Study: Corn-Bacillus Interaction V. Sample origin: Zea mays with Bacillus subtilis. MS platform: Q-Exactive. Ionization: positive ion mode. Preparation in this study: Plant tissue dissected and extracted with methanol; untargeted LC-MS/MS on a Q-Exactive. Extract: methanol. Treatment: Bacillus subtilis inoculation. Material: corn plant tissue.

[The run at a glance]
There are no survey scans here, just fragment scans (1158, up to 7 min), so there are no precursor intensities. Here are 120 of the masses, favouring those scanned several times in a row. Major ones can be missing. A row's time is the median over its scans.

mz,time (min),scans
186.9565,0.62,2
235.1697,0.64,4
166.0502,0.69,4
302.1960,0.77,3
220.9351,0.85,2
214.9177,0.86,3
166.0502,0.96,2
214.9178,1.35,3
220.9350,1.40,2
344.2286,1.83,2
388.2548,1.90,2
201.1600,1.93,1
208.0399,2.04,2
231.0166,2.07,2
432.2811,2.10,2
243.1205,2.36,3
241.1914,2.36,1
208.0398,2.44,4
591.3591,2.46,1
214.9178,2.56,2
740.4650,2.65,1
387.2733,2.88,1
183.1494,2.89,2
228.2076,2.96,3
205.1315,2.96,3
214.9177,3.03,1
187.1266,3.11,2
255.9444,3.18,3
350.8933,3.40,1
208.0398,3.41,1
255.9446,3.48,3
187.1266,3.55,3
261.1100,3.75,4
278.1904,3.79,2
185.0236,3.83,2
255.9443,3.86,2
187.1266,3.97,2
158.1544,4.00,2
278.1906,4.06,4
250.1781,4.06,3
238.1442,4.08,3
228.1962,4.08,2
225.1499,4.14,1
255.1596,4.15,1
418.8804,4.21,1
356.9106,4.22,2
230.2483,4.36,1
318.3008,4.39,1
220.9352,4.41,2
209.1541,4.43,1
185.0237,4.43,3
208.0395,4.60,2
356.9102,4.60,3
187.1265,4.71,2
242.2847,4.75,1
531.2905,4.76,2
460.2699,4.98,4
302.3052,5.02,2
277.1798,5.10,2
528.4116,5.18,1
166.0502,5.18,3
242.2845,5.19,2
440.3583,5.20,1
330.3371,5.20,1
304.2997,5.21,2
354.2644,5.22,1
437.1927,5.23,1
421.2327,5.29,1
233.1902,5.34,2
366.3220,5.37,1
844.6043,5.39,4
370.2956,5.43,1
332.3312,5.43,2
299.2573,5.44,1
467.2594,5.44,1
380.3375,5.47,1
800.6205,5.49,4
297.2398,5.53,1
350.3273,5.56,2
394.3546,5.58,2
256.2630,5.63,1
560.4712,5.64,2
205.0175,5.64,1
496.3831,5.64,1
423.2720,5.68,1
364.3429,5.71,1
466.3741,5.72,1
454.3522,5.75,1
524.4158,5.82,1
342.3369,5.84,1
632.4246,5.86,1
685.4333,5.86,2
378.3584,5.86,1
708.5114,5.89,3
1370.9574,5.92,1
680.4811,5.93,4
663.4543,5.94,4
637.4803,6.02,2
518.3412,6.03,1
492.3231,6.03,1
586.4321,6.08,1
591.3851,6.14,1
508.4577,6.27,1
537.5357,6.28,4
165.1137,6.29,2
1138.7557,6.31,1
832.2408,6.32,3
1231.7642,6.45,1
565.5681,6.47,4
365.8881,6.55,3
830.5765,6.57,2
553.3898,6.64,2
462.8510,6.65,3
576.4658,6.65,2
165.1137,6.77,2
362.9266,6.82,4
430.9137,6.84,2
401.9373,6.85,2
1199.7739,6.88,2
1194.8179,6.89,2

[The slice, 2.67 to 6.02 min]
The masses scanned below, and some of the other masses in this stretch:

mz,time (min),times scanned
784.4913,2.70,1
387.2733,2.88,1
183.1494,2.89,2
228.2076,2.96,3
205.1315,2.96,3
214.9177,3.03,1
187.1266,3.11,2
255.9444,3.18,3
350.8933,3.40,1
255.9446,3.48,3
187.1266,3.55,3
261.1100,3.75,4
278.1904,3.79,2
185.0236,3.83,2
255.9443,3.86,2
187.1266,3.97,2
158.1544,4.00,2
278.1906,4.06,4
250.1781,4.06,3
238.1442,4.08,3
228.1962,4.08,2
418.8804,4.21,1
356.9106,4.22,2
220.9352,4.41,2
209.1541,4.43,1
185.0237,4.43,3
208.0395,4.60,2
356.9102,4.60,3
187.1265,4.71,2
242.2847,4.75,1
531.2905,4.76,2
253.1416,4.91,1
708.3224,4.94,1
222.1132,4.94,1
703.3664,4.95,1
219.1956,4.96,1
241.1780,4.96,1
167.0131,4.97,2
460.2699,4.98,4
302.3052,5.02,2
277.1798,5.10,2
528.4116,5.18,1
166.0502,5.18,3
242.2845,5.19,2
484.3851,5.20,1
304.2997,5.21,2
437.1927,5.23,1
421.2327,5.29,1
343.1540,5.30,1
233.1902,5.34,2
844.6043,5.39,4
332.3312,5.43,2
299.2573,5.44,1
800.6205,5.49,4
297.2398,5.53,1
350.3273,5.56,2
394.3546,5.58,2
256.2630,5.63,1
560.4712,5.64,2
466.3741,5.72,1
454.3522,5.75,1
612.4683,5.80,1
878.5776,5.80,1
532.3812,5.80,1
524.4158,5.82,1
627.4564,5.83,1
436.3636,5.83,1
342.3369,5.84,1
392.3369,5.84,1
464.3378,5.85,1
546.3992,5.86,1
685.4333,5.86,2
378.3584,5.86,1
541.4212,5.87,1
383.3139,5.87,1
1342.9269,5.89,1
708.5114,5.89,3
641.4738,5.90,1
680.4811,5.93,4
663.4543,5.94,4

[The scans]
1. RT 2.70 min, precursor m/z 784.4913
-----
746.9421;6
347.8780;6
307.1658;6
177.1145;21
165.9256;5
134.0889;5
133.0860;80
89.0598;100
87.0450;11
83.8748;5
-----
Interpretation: Ion formula C34H74NO18+; adduct and structure open. Class: Organooxygen compounds.
Peak assignments: m/z 87.0450 C4H7O2+ | m/z 89.0598 C4H9O2+ | m/z 133.0860 C6H13O3+ | m/z 177.1145 C11H15NO+•

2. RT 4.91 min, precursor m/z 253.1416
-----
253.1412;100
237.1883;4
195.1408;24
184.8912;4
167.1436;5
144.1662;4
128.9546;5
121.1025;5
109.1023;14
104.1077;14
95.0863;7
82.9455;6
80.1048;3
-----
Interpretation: Ion formula probably C12H22NaO4+. This scan alone may not settle the call.

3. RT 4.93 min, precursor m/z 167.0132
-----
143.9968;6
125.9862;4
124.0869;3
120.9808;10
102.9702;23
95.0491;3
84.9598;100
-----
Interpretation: Reads as inorganic or metal-containing ion.

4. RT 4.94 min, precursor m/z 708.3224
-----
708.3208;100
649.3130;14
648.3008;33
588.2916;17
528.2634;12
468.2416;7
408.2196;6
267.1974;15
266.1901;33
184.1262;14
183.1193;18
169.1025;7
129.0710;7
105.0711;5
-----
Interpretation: Mass differences fit C2H4O2 to 648.3008.

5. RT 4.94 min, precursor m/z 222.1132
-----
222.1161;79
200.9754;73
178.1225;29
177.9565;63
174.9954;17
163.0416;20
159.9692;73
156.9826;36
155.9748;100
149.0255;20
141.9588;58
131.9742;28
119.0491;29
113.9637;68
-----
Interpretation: Mass differences fit CO2 to 178.1225.

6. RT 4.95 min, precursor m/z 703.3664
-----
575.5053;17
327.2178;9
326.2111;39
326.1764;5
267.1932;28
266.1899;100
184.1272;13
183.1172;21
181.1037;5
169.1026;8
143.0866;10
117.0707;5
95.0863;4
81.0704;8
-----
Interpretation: No annotation.

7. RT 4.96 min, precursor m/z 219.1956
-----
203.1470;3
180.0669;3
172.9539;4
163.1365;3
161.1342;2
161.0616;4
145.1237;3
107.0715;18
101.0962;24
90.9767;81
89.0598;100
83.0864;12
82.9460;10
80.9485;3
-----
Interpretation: Likely formula C12H26O3 ([M+H]+, ion C12H27O3+). Class: Organooxygen compounds. This scan alone may not settle the call.
Peak assignments: m/z 83.0864 C6H11+ | m/z 101.0962 C6H13O+
Chance of each structure for C12H26O3 [M+H]+: 42% 1-[2-(2-butoxyethoxy)ethoxy]butane, CCCCOCCOCCOCCCC | 58% none of these

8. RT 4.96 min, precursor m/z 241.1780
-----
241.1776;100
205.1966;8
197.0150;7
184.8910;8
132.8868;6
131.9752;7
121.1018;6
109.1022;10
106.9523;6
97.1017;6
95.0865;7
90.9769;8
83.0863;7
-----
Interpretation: Comes out with scan 7, and the two masses fit one molecule, C12H26O3, as [M+H]+ there and [M+Na]+ here. [M+Na]+ of C12H26O3, probably 8,8-Dimethoxy-2,6-dimethyl-2-octanol, COC(CC(C)CCCC(C)(C)O)OC.

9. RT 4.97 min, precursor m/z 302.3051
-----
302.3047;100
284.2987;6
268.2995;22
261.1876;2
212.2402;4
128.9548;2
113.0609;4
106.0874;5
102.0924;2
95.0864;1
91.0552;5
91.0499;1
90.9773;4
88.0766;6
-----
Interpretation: Ion formula C18H40NO2+; adduct and structure open. This scan alone may not settle the call.

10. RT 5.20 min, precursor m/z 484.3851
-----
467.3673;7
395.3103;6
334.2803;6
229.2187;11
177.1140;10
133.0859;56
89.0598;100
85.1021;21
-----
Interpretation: Likely formula C24H50O8 ([M+NH4]+, ion C24H54NO8+). Class: Organooxygen compounds.
Peak assignments: m/z 85.1021 C6H13+ | m/z 89.0598 C4H9O2+ | m/z 133.0859 C6H13O3+
Chance of each structure for C24H50O8 [M+NH4]+: 49% CCCCCCCCCCOCCOCCOCCOCCOCCOCCOCCO | 4% CC(C)CCCCCCCOCCOCCOCCOCCOCCOCCOCCO | 47% none of these

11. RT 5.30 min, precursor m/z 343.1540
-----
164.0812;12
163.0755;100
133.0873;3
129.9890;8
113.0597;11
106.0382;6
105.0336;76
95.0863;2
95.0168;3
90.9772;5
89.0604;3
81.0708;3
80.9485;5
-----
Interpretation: Ion formula C20H23O5+; adduct and structure open. Class: Benzene and substituted derivatives. Possibly formed in the source.
Peak assignments: m/z 105.0336 C7H5O+ | m/z 113.0597 C6H9O2+ | m/z 163.0755 C10H11O2+

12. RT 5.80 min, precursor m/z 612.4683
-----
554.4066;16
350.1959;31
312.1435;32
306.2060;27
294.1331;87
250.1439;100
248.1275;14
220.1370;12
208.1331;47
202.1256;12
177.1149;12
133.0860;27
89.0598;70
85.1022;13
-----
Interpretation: Ion formula probably C31H66NO10+.
Peak assignments: m/z 85.1022 C6H13+ | m/z 89.0598 C4H9O2+ | m/z 133.0860 C6H13O3+ | m/z 177.1149 C11H15NO+• | m/z 208.1331 C12H18NO2+ | m/z 248.1275 C14H18NO3+ | m/z 250.1439 C14H20NO3+ | m/z 306.2060 C18H28NO3+

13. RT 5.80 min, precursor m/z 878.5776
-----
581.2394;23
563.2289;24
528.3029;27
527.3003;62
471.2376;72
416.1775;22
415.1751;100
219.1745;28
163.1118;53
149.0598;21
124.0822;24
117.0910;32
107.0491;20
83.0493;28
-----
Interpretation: Likely formula C52H76O10 ([M+NH4]+, ion C52H80NO10+). This scan alone may not settle the call.
Peak assignments: m/z 83.0493 C5H7O+ | m/z 107.0491 C7H7O+ | m/z 117.0910 C6H13O2+ | m/z 149.0598 C9H9O2+ | m/z 163.1118 C11H15O+ | m/z 219.1745 C15H23O+ | m/z 415.1751 C23H27O7+ | m/z 471.2376 C27H35O7+ | m/z 527.3003 C31H43O7+ | m/z 581.2394 C32H37O10+

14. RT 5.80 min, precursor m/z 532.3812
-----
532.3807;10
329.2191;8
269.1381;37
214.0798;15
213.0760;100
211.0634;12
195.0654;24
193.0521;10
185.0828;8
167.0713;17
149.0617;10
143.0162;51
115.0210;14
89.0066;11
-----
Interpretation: Ion formula probably C26H55NNaO8+. Another ion of the same compound would help confirm this.
Peak assignments: m/z 167.0713 C9H11O3+ | m/z 195.0654 C10H11O4+ | m/z 213.0760 C10H13O5+ | m/z 269.1381 C14H21O5+ | m/z 532.3807 precursor

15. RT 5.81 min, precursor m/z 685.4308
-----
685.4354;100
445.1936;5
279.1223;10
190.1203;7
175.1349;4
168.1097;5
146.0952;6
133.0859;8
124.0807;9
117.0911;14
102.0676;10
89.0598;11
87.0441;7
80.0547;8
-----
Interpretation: No confident match or formula.

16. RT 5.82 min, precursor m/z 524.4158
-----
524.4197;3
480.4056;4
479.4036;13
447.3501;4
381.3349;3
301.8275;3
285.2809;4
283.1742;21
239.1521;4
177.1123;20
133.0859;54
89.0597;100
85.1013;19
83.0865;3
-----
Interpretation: Likely formula C27H54O8 ([M+NH4]+, ion C27H58NO8+).
Peak assignments: m/z 85.1013 C6H13+ | m/z 283.1742 C12H27O7+ | m/z 524.4197 precursor

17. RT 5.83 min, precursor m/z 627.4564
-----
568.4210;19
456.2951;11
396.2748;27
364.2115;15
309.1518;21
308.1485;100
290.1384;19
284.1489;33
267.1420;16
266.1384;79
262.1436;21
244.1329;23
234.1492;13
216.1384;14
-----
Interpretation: Ion formula probably C34H63N2O8+.
Peak assignments: m/z 216.1384 C14H18NO+ | m/z 234.1492 C14H20NO2+ | m/z 244.1329 C15H18NO2+ | m/z 262.1436 C15H20NO3+ | m/z 266.1384 C14H20NO4+ | m/z 284.1489 C14H22NO5+ | m/z 290.1384 C16H20NO4+ | m/z 308.1485 C16H22NO5+ | m/z 396.2748 C22H38NO5+ | m/z 456.2951 C24H42NO7+ | m/z 568.4210 C32H58NO7+ (loss of C2H5NO)

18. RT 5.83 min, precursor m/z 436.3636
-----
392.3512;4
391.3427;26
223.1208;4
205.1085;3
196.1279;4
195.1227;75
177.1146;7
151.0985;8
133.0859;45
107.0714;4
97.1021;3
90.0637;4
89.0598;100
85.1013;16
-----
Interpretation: Likely formula C23H46O6 ([M+NH4]+, ion C23H50NO6+). Class: Carboxylic acids and derivatives.
Peak assignments: m/z 85.1013 C6H13+ | m/z 195.1227 C8H19O5+ | m/z 391.3427 C22H47O5+ (loss of CH3NO)
Chance of each structure for C23H46O6 [M+NH4]+: 14% CCCCCCCCCCCCCCOCCOCCOCCOCCOC=O (in silico) | 86% none of these

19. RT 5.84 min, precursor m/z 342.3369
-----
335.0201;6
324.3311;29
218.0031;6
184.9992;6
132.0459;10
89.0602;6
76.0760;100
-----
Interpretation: [M+H]+ of C21H43NO2; a weak lead is NAE 19:0, CCCCCCCCCCCCCCCCCCC(=O)NCCO or something close to it. Class: Fatty Acyls.
Peak assignments: m/z 76.0760 C3H10NO+

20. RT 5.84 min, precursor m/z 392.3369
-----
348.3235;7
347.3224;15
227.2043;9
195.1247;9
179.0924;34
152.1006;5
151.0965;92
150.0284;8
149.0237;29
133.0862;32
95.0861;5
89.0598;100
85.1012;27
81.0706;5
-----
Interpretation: Ion formula probably C21H46NO5+.
Peak assignments: m/z 81.0706 C6H9+ | m/z 85.1012 C6H13+ | m/z 95.0861 C7H11+ | m/z 151.0965 C6H15O4+ | m/z 179.0924 C7H15O5+
Chance of each structure for C21H42O5 [M+NH4]+: 16% CCCCCCCCCCCCCCOCCOCCOCCOC=O (in silico) | 84% none of these

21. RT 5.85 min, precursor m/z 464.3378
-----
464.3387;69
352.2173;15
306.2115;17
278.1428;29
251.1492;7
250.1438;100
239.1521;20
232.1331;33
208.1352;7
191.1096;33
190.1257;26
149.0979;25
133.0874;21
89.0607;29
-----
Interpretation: Ion formula probably C27H46NO5+. This scan alone may not settle the call.
Peak assignments: m/z 232.1331 C14H18NO2+ | m/z 239.1521 C13H21NO3+• | m/z 250.1438 C14H20NO3+ | m/z 464.3387 precursor

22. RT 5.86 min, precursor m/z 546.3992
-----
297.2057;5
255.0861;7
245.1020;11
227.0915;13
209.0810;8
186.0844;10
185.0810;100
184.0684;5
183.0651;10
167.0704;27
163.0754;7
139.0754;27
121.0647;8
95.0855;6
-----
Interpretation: Ion formula probably C27H57NNaO8+. Another ion of the same compound would help confirm this.
Peak assignments: m/z 95.0855 C7H11+ | m/z 121.0647 C8H9O+ | m/z 139.0754 C8H11O2+ | m/z 163.0754 C10H11O2+ | m/z 167.0704 C9H11O3+ | m/z 183.0651 C9H11O4+ | m/z 185.0810 C9H13O4+ | m/z 209.0810 C11H13O4+ | m/z 227.0915 C11H15O5+ | m/z 245.1020 C11H17O6+ | m/z 297.2057 C17H29O4+

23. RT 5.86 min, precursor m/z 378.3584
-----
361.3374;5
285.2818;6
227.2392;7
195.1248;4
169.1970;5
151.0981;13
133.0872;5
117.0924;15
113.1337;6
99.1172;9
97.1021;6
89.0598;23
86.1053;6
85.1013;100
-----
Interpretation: Ion formula probably C21H48NO4+. Another ion of the same compound would help confirm this.
Peak assignments: m/z 85.1013 C6H13+ | m/z 97.1021 C7H13+ | m/z 99.1172 C7H15+

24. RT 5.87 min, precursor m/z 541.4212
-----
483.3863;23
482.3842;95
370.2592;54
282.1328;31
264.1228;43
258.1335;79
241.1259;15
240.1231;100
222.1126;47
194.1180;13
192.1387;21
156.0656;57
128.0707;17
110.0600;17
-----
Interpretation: Candidate ion formulas, none certain: C30H57N2O6+, score 0.83. Under C30H57N2O6+: assigned ions: 482.3842 C28H52NO5+, 370.2592 C20H36NO5+, 282.1328 C14H20NO5+, 264.1228 C14H18NO4+, 258.1335 C12H20NO5+, 240.1231 C12H18NO4+, 222.1126 C12H16NO3+, 194.1180 C11H16NO2+, 192.1387 C12H18NO+, 156.0656 C7H10NO3+, 128.0707 C6H10NO2+, 110.0600 C6H8NO+.

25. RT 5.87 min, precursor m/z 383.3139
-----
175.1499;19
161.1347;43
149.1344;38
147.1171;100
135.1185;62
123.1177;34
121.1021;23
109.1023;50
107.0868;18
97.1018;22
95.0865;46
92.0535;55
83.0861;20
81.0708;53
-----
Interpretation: Unassigned.

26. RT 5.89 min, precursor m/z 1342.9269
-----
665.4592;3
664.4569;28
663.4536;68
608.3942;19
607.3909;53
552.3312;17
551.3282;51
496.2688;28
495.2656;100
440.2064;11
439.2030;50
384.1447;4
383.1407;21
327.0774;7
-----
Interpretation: Ion formula probably C84H130NO8P2+. Another ion of the same compound would help confirm this. Some main peaks are unassigned, so the spectrum may be mixed.

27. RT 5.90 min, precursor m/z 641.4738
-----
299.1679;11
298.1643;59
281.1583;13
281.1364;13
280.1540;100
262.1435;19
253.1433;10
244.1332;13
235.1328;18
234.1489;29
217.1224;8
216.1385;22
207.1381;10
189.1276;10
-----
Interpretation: Ion formula probably C35H65N2O8+.
Peak assignments: m/z 189.1276 C13H17O+ | m/z 207.1381 C13H19O2+ | m/z 216.1385 C14H18NO+ | m/z 217.1224 C14H17O2+ | m/z 234.1489 C14H20NO2+ | m/z 235.1328 C14H19O3+ | m/z 244.1332 C15H18NO2+ | m/z 253.1433 C14H21O4+ | m/z 262.1435 C15H20NO3+ | m/z 280.1540 C15H22NO4+ | m/z 298.1643 C15H24NO5+

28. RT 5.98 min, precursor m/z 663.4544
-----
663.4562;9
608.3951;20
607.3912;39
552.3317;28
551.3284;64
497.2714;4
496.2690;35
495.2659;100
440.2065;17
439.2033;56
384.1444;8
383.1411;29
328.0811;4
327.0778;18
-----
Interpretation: Neutral formula C42H63O4P ([M+H]+); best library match Tris(2,4-di-tert-butylphenyl)phosphate, SMILES CC(C)(C)c1ccc(OP(=O)(Oc2ccc(C(C)(C)C)cc2C(C)(C)C)Oc2ccc(C(C)(C)C)cc2C(C)(C)C)c(C(C)(C)C)c1. Class: Organic acids and derivatives > Organic phosphoric acids and derivatives.
Peak assignments: m/z 327.0778 C18H16O4P+ | m/z 383.1411 C22H24O4P+ | m/z 439.2033 C26H32O4P+ | m/z 495.2659 C30H40O4P+ | m/z 551.3284 C34H48O4P+ | m/z 607.3912 C38H56O4P+ (loss of C4H8) | m/z 663.4562 precursor

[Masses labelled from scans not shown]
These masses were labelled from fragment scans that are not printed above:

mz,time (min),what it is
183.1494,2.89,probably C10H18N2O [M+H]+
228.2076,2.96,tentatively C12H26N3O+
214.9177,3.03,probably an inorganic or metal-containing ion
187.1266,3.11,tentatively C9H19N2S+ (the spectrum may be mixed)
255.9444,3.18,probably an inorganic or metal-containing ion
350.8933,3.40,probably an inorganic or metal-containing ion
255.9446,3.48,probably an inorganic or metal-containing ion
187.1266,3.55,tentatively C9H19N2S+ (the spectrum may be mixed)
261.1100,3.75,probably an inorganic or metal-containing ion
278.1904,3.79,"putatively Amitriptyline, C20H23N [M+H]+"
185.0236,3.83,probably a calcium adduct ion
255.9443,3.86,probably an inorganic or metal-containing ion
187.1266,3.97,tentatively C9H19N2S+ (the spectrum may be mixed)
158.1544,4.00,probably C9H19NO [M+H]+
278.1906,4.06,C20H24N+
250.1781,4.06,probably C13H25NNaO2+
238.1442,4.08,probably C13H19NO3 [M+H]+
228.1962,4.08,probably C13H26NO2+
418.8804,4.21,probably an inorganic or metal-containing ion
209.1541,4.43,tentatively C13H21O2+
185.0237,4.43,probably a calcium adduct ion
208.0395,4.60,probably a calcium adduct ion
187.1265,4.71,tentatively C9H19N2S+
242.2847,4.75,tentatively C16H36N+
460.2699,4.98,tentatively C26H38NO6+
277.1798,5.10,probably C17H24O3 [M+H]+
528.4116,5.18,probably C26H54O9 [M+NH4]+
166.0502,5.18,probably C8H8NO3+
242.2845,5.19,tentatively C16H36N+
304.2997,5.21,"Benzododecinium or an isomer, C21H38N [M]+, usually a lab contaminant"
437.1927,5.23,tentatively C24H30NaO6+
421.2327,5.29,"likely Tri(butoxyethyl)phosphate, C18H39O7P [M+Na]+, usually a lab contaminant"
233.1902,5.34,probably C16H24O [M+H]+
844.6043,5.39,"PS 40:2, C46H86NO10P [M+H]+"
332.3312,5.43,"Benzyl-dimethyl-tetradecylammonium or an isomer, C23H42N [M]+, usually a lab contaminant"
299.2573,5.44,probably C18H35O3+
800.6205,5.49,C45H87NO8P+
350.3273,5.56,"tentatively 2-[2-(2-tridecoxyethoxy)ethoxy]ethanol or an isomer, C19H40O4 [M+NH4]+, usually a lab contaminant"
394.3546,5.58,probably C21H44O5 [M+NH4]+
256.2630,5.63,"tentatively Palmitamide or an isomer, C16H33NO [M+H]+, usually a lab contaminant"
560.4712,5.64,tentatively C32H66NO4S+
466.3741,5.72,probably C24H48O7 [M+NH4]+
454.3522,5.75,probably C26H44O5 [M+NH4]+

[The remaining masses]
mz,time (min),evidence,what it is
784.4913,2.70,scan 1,"C34H74NO18+, in a PEG-type series, so probably a contaminant"
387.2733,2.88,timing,probably [2M+Na]+ of the molecule that gives 183.1494 (C10H18N2O)
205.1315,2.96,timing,probably [M+Na]+ of the molecule that gives 183.1494 (C10H18N2O)
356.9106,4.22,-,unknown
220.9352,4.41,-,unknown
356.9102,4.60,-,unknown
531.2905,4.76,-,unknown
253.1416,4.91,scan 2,tentatively C12H22NaO4+
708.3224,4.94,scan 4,unknown
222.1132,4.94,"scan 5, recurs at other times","unknown (perhaps background, or a peak's tail)"
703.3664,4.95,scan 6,unknown
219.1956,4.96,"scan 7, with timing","probably [M+H]+ of the molecule that gives 241.1780 (likely 8,8-Dimethoxy-2,6-dimethyl-2-octanol)"
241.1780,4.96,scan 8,"likely 8,8-Dimethoxy-2,6-dimethyl-2-octanol, C12H26O3 [M+Na]+"
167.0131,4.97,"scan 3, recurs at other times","probably an inorganic or metal-containing ion (perhaps background, or a peak's tail)"
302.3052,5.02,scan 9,probably C18H40NO2+
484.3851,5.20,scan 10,probably C24H50O8 [M+NH4]+
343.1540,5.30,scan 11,C20H23O5+
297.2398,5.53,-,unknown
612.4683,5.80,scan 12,tentatively C31H66NO10+
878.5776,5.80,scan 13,probably C52H76O10 [M+NH4]+
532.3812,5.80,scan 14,tentatively C26H55NNaO8+
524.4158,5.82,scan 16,probably C27H54O8 [M+NH4]+
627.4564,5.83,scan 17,tentatively C34H63N2O8+
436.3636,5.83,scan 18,probably C23H46O6 [M+NH4]+
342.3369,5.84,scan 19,"tentatively NAE 19:0 or an isomer, C21H43NO2 [M+H]+"
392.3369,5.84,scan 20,tentatively C21H46NO5+
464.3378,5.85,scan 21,tentatively C27H46NO5+
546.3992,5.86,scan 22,tentatively C27H57NNaO8+
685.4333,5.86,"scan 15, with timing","probably [M+Na]+ of the molecule that gives 663.4543 (putatively Tris(2,4-di-tert-butylphenyl)phosphate), usually a lab contaminant"
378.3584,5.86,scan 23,tentatively C21H48NO4+
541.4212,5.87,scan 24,unknown
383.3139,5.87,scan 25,unknown
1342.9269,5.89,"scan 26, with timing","probably [2M+NH4]+ of the molecule that gives 663.4543 (putatively Tris(2,4-di-tert-butylphenyl)phosphate), usually a lab contaminant"
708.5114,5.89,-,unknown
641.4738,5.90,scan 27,tentatively C35H65N2O8+
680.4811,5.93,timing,"probably [M+NH4]+ of the molecule that gives 663.4543 (putatively Tris(2,4-di-tert-butylphenyl)phosphate), usually a lab contaminant"
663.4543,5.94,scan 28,"putatively Tris(2,4-di-tert-butylphenyl)phosphate, C42H63O4P [M+H]+, usually a lab contaminant"

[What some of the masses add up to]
- At 2.89 min, 3 masses probably come from one molecule, C10H18N2O: 183.1494 [M+H]+, 205.1315 [M+Na]+ and 387.2733 [2M+Na]+.
- At 4.96 min, 2 masses probably come from one molecule, likely 8,8-Dimethoxy-2,6-dimethyl-2-octanol (C12H26O3): 241.1780 [M+Na]+ and 219.1956 [M+H]+.
- At 5.94 min, 4 masses probably come from one molecule, putatively Tris(2,4-di-tert-butylphenyl)phosphate (C42H63O4P), usually a lab contaminant: 663.4543 [M+H]+, 685.4333 [M+Na]+, 680.4811 [M+NH4]+ and 1342.9269 [2M+NH4]+.